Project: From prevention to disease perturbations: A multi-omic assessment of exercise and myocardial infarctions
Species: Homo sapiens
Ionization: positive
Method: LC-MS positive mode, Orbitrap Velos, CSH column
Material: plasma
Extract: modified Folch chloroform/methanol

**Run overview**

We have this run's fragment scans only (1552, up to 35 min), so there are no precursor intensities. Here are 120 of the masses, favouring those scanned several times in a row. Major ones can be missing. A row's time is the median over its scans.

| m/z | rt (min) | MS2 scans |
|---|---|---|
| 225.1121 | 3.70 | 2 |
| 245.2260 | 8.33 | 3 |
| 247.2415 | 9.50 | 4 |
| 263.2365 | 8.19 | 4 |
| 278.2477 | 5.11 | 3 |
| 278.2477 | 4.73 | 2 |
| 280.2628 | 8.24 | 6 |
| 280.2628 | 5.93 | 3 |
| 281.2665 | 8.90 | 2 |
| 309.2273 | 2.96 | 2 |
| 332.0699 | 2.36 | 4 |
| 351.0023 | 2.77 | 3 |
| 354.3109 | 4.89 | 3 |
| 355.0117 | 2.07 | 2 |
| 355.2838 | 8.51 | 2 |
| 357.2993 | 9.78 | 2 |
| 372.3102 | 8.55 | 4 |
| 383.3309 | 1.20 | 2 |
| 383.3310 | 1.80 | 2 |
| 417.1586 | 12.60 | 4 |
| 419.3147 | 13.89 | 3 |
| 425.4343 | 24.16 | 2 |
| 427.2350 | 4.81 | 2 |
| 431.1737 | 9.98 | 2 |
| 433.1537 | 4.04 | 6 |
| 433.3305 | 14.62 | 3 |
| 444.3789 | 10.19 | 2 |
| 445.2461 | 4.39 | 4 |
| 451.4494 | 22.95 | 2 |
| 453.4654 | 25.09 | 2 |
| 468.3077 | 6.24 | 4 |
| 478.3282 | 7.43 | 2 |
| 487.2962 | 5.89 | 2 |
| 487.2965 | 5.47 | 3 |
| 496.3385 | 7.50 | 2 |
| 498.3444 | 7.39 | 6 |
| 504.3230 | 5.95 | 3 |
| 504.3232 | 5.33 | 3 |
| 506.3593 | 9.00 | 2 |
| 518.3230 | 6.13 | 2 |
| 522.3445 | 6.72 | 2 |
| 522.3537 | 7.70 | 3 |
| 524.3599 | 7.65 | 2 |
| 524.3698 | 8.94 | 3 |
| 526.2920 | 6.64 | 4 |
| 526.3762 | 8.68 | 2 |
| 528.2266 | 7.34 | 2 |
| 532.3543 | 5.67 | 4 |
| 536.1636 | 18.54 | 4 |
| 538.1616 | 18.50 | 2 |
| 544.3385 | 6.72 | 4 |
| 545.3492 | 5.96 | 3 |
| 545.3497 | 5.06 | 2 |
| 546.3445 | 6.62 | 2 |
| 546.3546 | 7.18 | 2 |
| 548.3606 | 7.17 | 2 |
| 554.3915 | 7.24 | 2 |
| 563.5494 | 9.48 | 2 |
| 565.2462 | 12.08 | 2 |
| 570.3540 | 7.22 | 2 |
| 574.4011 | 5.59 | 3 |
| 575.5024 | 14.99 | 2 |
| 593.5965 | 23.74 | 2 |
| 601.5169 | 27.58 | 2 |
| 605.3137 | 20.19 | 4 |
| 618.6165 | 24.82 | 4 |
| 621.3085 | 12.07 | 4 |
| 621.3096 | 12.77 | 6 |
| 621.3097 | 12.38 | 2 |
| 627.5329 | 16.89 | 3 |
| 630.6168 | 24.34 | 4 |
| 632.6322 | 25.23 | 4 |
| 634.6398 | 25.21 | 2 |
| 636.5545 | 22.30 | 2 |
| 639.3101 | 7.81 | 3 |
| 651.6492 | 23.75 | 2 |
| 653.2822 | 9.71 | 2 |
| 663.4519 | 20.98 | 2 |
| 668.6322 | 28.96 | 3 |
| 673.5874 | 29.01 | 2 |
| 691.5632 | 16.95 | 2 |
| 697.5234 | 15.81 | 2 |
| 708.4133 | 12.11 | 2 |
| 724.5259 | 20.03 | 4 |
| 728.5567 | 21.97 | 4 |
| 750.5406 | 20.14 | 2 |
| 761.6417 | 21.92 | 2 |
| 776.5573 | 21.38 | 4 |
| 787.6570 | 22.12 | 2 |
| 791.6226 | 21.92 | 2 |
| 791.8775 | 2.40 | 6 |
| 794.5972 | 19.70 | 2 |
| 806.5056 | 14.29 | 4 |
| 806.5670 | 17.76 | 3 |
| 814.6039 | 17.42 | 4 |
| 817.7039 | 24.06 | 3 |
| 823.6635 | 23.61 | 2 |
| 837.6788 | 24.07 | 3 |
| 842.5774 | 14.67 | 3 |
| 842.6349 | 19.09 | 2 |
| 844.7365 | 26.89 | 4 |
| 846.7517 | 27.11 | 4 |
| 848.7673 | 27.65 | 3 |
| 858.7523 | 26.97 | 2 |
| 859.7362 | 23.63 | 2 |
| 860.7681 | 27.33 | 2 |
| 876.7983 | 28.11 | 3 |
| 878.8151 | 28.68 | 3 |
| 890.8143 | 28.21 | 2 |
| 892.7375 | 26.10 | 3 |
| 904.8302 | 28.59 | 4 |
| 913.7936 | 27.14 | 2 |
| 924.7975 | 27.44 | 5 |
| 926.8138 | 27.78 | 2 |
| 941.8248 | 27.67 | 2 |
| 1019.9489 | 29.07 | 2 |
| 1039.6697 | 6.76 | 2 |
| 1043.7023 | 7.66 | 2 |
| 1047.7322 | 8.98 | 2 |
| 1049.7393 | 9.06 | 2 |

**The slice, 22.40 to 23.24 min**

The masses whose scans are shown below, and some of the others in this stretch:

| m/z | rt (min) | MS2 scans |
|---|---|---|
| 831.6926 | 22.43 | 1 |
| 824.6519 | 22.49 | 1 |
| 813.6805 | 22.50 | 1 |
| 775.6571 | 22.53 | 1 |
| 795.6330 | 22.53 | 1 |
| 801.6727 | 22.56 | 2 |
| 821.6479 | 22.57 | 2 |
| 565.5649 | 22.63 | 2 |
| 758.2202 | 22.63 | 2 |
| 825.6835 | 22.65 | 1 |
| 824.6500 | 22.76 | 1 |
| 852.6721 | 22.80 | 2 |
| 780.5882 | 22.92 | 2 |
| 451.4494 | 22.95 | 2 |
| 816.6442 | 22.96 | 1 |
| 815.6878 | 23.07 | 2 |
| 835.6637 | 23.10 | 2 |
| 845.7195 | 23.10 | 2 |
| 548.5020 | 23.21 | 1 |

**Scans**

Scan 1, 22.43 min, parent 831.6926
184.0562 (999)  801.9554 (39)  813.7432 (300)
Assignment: Ion formula probably C47H96N2O7P+. This scan alone may not settle the call.

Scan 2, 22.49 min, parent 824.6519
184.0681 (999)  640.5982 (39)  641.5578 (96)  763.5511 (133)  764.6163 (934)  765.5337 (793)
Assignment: Ion formula probably C48H91NO7P+. Much of the strong signal is not assigned to this ion.

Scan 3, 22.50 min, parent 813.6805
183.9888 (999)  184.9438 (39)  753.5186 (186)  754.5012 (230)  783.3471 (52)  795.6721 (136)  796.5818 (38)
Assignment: Likely the lipid SM 42:2;O2 (C47H93N2O6P, [M+H]+). This scan alone may not settle the call. (p = 0.86).
Annotated peaks: 795.6721 = C47H92N2O5P+ (H2O lost)

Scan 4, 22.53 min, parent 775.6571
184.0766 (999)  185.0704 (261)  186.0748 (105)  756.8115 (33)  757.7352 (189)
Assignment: Likely the lipid SM 39:1;O2 (C44H89N2O6P, [M+H]+). The selected precursor is its M+2 isotope peak. (p = 0.86)

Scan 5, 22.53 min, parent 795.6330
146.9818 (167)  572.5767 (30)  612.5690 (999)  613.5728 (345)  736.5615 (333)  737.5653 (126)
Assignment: Ion C44H89N2NaO6P+, likely [M+Na]+ of C44H89N2O6P; structure open. (p = 0.78). Class: Sphingolipids.
Annotated peaks: 146.9818 = C2H5NaO4P+; 736.5615 = C41H80NNaO6P+ (C3H9N lost)

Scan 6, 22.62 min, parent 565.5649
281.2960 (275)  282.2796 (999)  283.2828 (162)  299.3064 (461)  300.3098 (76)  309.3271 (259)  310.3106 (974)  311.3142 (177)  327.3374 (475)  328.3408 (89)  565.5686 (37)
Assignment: [M+H]+ of C36H72N2O2; probably N-[2-(hexadecanoylamino)ethyl]octadecanamide, CCCCCCCCCCCCCCCCCC(=O)NCCNC(=O)CCCCCCCCCCCCCCC or a near isomer. (p = 0.73). Class: Fatty Acyls.
Annotated peaks: 281.2960 = C18H37N2+; 282.2796 = C18H36NO+; 299.3064 = C18H39N2O+; 309.3271 = C20H41N2+; 310.3106 = C20H40NO+; 327.3374 = C20H43N2O+; 565.5686 = precursor

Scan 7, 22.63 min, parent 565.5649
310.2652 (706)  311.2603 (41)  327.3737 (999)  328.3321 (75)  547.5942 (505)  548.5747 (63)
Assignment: Ion formula C36H73N2O2+; adduct and structure open. This scan alone may not settle the call.

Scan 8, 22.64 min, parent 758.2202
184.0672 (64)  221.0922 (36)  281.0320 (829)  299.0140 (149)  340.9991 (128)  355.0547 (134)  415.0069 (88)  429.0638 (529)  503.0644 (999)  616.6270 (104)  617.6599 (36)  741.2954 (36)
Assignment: Reads as siloxane background ion. This scan alone may not settle the call. (p = 0.93)

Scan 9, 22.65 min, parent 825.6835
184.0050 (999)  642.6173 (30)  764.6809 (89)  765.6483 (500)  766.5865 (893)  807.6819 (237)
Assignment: Ion formula C48H94N2O6P+; adduct and structure open. This scan alone may not settle the call.

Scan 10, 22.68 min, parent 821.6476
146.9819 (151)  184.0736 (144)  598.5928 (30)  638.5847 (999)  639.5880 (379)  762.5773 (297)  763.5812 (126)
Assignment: Ion C46H91N2NaO6P+, likely [M+Na]+ of C46H91N2O6P; structure open. (p = 0.99). Class: Sphingolipids.
Annotated peaks: 146.9819 = C2H5NaO4P+; 762.5773 = C43H82NNaO6P+ (C3H9N lost)

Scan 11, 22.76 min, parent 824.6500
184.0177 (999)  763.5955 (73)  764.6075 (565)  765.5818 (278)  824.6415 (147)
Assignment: Ion formula probably C48H91NO7P+. This scan alone may not settle the call. Much of the strong signal is not assigned to this ion.

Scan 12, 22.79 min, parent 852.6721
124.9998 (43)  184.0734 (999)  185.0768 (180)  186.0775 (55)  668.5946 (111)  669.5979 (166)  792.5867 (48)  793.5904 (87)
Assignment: Likely the lipid PC O-42:5 (C50H92NO7P, [M+H]+). The selected precursor is its M+2 isotope peak. (p = 0.83)

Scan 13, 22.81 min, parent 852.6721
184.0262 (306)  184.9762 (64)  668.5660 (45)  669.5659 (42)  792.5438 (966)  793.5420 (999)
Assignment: Ion formula probably C50H93NO7P+. The selected precursor is its M+2 isotope peak.

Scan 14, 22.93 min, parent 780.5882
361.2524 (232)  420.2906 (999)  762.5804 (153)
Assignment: Ion formula probably C45H83NO7P+. This scan alone may not settle the call. (p = 0.72).
Annotated peaks: 361.2524 = C26H33O+; 420.2906 = C28H38NO2+; 762.5804 = C45H81NO6P+ (H2O lost)

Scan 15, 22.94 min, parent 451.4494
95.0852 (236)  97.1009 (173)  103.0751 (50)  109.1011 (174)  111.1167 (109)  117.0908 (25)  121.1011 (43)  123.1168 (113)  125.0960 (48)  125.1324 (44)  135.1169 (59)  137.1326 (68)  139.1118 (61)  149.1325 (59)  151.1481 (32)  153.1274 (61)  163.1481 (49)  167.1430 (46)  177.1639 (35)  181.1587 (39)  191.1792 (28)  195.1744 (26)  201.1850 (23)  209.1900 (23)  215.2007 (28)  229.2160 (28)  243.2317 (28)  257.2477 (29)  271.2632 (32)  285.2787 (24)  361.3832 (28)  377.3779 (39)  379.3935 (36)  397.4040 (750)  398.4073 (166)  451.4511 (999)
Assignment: Ion formula probably C30H59O2+. This ion alone may not settle the call. (p = 0.60).
Annotated peaks: 95.0852 = C7H11+; 97.1009 = C7H13+; 103.0751 = C5H11O2+; 109.1011 = C8H13+; 111.1167 = C8H15+; 121.1011 = C9H13+; 123.1168 = C9H15+; 125.0960 = C8H13O+; 125.1324 = C9H17+; 135.1169 = C10H15+; 137.1326 = C10H17+; 139.1118 = C9H15O+; 149.1325 = C11H17+; 151.1481 = C11H19+; 153.1274 = C10H17O+; 163.1481 = C12H19+; 167.1430 = C11H19O+; 177.1639 = C13H21+; 181.1587 = C12H21O+; 271.2632 = C17H35O2+ (C13H24 lost); 377.3779 = C26H49O+ (C4H10O lost); 379.3935 = C26H51O+ (C4H8O lost); 397.4040 = C26H53O2+ (C4H6 lost); 451.4511 = precursor

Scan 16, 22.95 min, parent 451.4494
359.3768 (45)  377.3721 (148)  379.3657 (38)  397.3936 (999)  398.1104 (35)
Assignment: Ion formula probably C30H59O2+. This ion alone may not settle the call. Much of the strong signal is not assigned to this ion.

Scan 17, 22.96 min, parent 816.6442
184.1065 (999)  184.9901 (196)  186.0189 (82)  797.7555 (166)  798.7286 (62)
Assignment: Ion formula probably C46H91NO8P+. This scan alone may not settle the call. Much of the strong signal is not assigned to this ion.

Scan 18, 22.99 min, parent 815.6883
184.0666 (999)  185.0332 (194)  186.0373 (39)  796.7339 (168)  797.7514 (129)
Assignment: Ion formula probably C47H94N2O6P+. The selected precursor is its M+2 isotope peak.

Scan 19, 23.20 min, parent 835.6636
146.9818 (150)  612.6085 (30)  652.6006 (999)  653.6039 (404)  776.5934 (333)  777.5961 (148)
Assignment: [M+Na]+ of SM 42:2;O2, C47H93N2O6P. (p = 1.00).
Annotated peaks: 146.9818 = C2H5NaO4P+; 776.5934 = C44H84NNaO6P+ (C3H9N lost)

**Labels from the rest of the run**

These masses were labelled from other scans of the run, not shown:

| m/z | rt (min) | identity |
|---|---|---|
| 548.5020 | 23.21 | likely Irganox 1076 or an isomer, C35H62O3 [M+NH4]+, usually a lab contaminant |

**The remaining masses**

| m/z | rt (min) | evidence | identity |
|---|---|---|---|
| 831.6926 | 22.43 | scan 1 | tentatively C47H96N2O7P+ |
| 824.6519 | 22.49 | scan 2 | tentatively C48H91NO7P+ (the spectrum may be mixed) |
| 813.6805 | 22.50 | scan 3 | likely SM 42:2;O2, C47H93N2O6P [M+H]+ |
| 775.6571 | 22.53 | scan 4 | perhaps an isotope peak of C44H90N2O6P+ |
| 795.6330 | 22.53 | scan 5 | probably C44H89N2O6P [M+Na]+ |
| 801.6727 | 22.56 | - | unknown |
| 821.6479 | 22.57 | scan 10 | probably C46H91N2O6P [M+Na]+ |
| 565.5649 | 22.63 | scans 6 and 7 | likely N-[2-(hexadecanoylamino)ethyl]octadecanamide or an isomer, C36H72N2O2 [M+H]+, usually a lab contaminant |
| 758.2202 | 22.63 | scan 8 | probably a siloxane background ion |
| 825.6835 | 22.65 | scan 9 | probably C48H94N2O6P+ |
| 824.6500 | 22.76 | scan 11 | tentatively C48H91NO7P+ (the spectrum may be mixed) |
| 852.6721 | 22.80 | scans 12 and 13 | perhaps an isotope peak of C50H93NO7P+ |
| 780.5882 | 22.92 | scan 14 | tentatively C45H83NO7P+ |
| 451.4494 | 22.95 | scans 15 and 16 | tentatively C30H59O2+ |
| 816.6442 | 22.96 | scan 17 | tentatively C46H91NO8P+ (the spectrum may be mixed) |
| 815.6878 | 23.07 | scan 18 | perhaps an isotope peak of C47H94N2O6P+ |
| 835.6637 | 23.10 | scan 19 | SM 42:2;O2, C47H93N2O6P [M+Na]+ |
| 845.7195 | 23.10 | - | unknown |